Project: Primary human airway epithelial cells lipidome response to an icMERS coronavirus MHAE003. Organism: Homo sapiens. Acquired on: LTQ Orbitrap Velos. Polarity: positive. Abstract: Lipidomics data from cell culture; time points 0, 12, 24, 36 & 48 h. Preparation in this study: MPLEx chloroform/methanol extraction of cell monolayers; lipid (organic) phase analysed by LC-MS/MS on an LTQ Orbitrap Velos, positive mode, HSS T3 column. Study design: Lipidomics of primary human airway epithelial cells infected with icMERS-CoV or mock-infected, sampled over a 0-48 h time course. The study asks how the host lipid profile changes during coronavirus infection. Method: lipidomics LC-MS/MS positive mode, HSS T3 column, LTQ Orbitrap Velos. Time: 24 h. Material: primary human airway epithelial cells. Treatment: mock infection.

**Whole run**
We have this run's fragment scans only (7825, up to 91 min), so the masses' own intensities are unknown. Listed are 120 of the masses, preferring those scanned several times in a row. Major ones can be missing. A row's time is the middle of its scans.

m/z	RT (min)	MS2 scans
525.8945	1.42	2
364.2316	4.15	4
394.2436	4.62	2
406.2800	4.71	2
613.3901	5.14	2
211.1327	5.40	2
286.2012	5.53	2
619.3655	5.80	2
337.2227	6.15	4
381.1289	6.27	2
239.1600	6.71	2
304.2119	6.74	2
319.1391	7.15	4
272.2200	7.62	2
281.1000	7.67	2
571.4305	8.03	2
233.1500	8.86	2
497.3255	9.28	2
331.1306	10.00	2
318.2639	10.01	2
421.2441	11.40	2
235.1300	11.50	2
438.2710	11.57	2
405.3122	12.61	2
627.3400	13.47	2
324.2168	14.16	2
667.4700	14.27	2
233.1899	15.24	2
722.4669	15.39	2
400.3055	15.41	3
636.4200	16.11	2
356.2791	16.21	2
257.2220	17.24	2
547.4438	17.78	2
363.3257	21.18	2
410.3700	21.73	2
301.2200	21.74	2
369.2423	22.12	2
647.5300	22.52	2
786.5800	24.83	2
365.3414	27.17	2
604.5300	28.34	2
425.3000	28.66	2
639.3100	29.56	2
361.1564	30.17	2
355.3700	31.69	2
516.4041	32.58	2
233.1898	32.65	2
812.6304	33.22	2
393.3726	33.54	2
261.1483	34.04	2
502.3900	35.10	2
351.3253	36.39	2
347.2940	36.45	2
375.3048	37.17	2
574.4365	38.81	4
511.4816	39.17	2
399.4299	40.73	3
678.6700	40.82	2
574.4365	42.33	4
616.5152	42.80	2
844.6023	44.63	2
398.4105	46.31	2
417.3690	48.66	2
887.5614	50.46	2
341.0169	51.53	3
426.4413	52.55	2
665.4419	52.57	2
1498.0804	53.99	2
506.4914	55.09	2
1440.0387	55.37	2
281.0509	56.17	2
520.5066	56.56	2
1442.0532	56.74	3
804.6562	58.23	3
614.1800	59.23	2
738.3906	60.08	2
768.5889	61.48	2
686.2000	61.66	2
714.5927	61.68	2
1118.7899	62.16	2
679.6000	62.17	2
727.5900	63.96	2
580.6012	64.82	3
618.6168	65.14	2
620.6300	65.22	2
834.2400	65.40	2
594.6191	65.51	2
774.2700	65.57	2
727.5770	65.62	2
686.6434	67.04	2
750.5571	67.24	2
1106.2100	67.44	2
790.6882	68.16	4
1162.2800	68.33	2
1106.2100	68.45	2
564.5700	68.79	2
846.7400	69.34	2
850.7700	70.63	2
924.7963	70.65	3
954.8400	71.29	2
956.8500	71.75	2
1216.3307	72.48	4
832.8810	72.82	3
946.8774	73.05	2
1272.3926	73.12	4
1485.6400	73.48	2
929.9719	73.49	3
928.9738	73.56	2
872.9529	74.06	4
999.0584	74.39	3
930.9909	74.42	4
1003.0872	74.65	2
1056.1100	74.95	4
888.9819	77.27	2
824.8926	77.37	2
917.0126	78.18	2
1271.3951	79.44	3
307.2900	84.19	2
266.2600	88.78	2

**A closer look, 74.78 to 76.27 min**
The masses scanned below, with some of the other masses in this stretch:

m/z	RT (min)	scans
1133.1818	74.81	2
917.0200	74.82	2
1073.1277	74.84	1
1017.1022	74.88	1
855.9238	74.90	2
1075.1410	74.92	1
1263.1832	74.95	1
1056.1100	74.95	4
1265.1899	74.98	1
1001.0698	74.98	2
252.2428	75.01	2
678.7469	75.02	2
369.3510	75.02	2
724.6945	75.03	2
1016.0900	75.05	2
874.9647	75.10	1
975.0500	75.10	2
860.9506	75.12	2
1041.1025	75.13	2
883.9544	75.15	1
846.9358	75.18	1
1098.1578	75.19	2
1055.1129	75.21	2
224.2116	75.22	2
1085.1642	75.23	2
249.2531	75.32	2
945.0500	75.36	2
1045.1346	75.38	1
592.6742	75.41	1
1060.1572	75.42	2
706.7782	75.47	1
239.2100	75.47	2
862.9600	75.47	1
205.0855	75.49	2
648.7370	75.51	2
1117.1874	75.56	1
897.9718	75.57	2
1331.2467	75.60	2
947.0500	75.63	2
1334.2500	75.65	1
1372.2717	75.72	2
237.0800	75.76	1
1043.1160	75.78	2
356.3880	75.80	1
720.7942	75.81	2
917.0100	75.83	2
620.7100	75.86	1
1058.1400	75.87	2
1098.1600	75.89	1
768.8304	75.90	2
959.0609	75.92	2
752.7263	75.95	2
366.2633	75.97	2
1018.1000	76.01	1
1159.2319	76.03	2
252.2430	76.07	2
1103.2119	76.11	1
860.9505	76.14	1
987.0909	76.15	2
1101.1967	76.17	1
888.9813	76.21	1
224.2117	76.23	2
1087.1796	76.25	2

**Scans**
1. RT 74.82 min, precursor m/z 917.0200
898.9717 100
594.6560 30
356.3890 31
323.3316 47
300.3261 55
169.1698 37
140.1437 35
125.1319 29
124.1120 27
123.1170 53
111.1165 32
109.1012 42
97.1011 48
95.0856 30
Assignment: Fragments with one fitting formula: 169.1698 C10H21N2+, 140.1437 C9H18N+, 125.1319 C9H17+, 124.1120 C8H14N+, 123.1170 C9H15+, 111.1165 C8H15+, 109.1012 C8H13+, 97.1011 C7H13+, 95.0856 C7H11+.

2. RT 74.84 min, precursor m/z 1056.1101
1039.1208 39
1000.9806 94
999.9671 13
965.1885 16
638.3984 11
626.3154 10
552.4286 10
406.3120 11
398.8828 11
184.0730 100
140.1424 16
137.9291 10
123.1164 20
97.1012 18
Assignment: Fragments with one fitting formula: 140.1424 C9H18N+, 123.1164 C9H15+, 97.1012 C7H13+.

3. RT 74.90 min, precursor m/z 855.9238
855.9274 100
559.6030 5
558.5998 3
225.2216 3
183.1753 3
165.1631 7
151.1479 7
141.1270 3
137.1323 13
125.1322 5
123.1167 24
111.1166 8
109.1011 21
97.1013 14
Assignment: Fragments with one fitting formula: 165.1631 C12H21+, 151.1479 C11H19+, 137.1323 C10H17+, 125.1322 C9H17+, 123.1167 C9H15+, 111.1166 C8H15+, 109.1011 C8H13+, 97.1013 C7H13+.

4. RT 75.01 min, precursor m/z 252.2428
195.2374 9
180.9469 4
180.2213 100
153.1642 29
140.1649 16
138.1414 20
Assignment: Composition C15H30N3+; not identified further. This scan alone may not settle the call. Much of the strong signal is not assigned to this ion.

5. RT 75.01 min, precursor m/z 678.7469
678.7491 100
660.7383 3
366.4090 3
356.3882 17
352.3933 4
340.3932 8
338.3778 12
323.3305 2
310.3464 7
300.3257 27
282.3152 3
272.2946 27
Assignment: Precursor loses H2O to 660.7383. Candidate ion formulas, none certain: C46H96NO+ 0.87. The first would be C46H95NO as [M+H]+. Assuming C46H96NO+: fragments: 660.7383 C46H94N+, 366.4090 C25H52N+, 356.3882 C23H50NO+, 352.3933 C24H50N+, 340.3932 C23H50N+, 338.3778 C23H48N+, 323.3305 C22H43O+, 310.3464 C21H44N+, 300.3257 C19H42NO+, 282.3152 C19H40N+, 272.2946 C17H38NO+.

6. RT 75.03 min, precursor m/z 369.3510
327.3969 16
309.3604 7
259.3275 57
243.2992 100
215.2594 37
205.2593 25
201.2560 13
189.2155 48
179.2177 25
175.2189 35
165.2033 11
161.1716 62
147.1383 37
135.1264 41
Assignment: Composition C27H45+; not identified further. This scan alone may not settle the call. Much of the strong signal is not assigned to this ion.

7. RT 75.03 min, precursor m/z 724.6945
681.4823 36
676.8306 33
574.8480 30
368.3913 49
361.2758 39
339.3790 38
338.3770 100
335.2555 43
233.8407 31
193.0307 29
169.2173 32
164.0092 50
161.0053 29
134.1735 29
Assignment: Tentative composition C49H90NO2+.

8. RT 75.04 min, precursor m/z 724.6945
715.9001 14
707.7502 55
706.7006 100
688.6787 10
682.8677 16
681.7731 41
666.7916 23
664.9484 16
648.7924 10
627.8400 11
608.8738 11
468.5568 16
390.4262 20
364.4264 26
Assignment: Tentative composition C49H90NO2+. This scan alone may not settle the call.

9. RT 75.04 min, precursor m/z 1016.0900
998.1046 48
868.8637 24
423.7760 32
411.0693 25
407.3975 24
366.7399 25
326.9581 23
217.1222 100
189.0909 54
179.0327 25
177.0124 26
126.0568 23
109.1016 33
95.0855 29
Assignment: Fragments with one fitting formula: 109.1016 C8H13+, 95.0855 C7H11+.

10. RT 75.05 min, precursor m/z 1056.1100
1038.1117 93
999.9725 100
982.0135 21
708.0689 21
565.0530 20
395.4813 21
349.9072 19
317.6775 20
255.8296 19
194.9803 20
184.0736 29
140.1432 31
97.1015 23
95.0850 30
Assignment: Fragments with one fitting formula: 140.1432 C9H18N+, 97.1015 C7H13+, 95.0850 C7H11+.

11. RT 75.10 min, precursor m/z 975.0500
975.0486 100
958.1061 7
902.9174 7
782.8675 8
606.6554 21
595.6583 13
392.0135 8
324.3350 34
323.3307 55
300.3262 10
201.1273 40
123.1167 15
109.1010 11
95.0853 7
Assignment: Fragments with one fitting formula: 123.1167 C9H15+, 109.1010 C8H13+, 95.0853 C7H11+.

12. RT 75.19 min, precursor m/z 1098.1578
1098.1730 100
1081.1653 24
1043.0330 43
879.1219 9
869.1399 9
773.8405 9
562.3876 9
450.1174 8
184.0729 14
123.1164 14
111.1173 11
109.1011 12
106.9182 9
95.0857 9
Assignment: Fragments with one fitting formula: 123.1164 C9H15+, 111.1173 C8H15+, 109.1011 C8H13+, 95.0857 C7H11+.

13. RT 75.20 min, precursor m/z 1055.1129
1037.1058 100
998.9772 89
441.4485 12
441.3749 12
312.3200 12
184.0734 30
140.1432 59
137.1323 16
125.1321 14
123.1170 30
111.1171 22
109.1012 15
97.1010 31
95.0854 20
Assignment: Precursor loses H2O to 1037.1058. Fragments with one fitting formula: 140.1432 C9H18N+, 137.1323 C10H17+, 125.1321 C9H17+, 123.1170 C9H15+, 111.1171 C8H15+, 109.1012 C8H13+, 97.1010 C7H13+, 95.0854 C7H11+.

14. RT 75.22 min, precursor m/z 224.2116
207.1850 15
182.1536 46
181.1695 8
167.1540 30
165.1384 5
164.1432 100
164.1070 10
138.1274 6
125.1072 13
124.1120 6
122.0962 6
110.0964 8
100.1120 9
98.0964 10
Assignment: Ion C13H26N3+, likely [M+H]+ of C13H25N3; structure open.
Ranked candidates for C13H25N3 [M+H]+: 11% CC(C)C1N2CC3(C)CN1CC(C)(C2)C3N; 89% other
Peak assignments: 98.0964: C6H12N+; 100.1120: C6H14N+; 110.0964: C7H12N+; 122.0962: C8H12N+; 124.1120: C8H14N+; 125.1072: C7H13N2+ loss of C6H13N; 138.1274: C9H16N+ loss of C4H10N2; 164.1432: C11H18N+ loss of C2H8N2; 165.1384: C10H17N2+ loss of C3H9N; 167.1540: C10H19N2+ loss of C3H7N; 181.1695: C11H21N2+ loss of C2H5N; 207.1850: C13H23N2+ loss of NH3

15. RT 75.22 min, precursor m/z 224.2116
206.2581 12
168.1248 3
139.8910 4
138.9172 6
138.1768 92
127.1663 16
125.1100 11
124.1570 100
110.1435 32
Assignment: Composition C13H26N3+; not identified further. This scan alone may not settle the call. Much of the strong signal is not assigned to this ion.

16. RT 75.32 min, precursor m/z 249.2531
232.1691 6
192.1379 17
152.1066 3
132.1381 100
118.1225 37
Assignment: Fragments with one fitting formula: 132.1381 C7H18NO+, 118.1225 C6H16NO+.

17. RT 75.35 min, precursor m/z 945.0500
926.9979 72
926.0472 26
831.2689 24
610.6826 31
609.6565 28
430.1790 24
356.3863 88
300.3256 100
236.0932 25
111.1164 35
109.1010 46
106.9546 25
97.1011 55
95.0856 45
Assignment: Fragments with one fitting formula: 111.1164 C8H15+, 109.1010 C8H13+, 97.1011 C7H13+, 95.0856 C7H11+.

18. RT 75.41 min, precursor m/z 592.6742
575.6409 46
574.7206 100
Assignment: Tentative composition C41H86N+. This scan alone may not settle the call.

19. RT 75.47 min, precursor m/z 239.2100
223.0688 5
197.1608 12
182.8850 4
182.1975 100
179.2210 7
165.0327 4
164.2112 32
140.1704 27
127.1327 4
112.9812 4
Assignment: Composition C14H27N2O+; not identified further. This scan alone may not settle the call. Much of the strong signal is not assigned to this ion.

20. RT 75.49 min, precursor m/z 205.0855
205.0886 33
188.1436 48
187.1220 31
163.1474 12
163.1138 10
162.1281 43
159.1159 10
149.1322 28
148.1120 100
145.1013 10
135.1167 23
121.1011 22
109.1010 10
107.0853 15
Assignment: Tentative composition C12H13O3+. This scan alone may not settle the call.

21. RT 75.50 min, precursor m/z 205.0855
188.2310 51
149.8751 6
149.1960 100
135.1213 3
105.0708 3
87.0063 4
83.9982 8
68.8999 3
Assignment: Tentative composition C12H13O3+. This scan alone may not settle the call. Much of the strong signal is not assigned to this ion.

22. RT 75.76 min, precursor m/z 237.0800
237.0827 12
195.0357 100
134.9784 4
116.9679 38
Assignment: Reads as inorganic or metal-containing ion.

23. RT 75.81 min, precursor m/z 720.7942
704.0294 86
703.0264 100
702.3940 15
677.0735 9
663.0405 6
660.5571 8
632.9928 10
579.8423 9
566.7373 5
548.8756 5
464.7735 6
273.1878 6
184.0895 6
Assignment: Tentative composition C49H102NO+. This scan alone may not settle the call.

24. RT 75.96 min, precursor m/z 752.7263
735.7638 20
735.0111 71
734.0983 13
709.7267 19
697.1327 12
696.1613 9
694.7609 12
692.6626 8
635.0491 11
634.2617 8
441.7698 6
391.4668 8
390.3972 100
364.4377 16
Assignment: Tentative composition C51H94NO2+.

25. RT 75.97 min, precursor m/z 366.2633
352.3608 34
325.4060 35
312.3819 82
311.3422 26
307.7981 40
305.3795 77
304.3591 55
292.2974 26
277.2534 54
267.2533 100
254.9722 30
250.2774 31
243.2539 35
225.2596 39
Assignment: Tentative composition C21H36NO4+. This scan alone may not settle the call. Much of the strong signal is not assigned to this ion.

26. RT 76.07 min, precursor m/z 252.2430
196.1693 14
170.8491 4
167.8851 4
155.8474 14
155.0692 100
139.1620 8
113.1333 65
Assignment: Composition C15H30N3+; not identified further. This scan alone may not settle the call. Much of the strong signal is not assigned to this ion.

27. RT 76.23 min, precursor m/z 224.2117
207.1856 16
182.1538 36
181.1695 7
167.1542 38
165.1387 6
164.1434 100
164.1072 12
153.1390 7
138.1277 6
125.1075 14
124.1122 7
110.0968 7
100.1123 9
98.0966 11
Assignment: Ion C13H26N3+, likely [M+H]+ of C13H25N3; structure open.
Ranked candidates for C13H25N3 [M+H]+: 11% CC(C)C1N2CC3(C)CN1CC(C)(C2)C3N; 89% other
Peak assignments: 98.0966: C6H12N+; 100.1123: C6H14N+; 110.0968: C7H12N+; 124.1122: C8H14N+; 125.1075: C7H13N2+ loss of C6H13N; 138.1277: C9H16N+ loss of C4H10N2; 153.1390: C9H17N2+ loss of C4H9N; 164.1434: C11H18N+ loss of C2H8N2; 165.1387: C10H17N2+ loss of C3H9N; 167.1542: C10H19N2+ loss of C3H7N; 181.1695: C11H21N2+ loss of C2H5N; 207.1856: C13H23N2+ loss of NH3

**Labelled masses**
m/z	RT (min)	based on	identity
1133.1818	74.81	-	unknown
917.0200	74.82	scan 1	unknown
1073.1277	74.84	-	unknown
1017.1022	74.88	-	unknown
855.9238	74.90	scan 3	unknown
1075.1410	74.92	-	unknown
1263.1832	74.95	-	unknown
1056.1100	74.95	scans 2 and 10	unknown
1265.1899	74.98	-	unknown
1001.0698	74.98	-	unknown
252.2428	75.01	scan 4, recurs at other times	probably C15H30N3+ (the spectrum may be mixed) (perhaps background, or a peak's tail)
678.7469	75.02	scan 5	unknown
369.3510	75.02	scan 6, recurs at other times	probably C27H45+ (the spectrum may be mixed) (perhaps background, or a peak's tail)
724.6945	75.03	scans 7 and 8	tentatively C49H90NO2+
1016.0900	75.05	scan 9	unknown
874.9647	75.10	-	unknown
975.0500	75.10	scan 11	unknown
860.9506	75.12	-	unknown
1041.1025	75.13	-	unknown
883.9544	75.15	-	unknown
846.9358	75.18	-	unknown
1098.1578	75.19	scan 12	unknown
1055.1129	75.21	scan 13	unknown
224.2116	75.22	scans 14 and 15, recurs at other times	probably C13H25N3 [M+H]+ (perhaps background, or a peak's tail)
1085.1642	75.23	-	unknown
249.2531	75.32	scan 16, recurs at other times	unknown (perhaps background, or a peak's tail)
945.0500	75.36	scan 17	unknown
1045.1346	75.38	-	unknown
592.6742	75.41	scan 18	tentatively C41H86N+
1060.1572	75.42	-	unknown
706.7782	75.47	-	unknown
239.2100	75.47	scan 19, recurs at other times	probably C14H27N2O+ (the spectrum may be mixed) (perhaps background, or a peak's tail)
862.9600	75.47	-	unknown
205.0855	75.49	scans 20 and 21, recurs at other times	tentatively C12H13O3+ (perhaps background, or a peak's tail)
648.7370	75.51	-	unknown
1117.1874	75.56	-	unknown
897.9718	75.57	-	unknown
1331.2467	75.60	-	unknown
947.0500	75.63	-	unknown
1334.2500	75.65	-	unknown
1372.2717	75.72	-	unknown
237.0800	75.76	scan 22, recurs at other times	probably an inorganic or metal-containing ion (perhaps background, or a peak's tail)
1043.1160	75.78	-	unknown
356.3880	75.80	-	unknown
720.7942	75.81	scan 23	tentatively C49H102NO+
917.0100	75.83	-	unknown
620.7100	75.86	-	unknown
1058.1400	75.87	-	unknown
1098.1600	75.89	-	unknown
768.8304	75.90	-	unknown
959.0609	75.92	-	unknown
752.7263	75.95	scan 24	tentatively C51H94NO2+
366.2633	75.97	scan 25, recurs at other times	tentatively C21H36NO4+ (the spectrum may be mixed) (perhaps background, or a peak's tail)
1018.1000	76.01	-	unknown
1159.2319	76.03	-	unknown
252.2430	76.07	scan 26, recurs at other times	probably C15H30N3+ (the spectrum may be mixed) (perhaps background, or a peak's tail)
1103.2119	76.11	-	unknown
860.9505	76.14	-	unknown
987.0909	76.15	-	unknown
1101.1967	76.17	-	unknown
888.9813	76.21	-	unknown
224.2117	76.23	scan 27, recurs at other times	probably C13H25N3 [M+H]+ (perhaps background, or a peak's tail)
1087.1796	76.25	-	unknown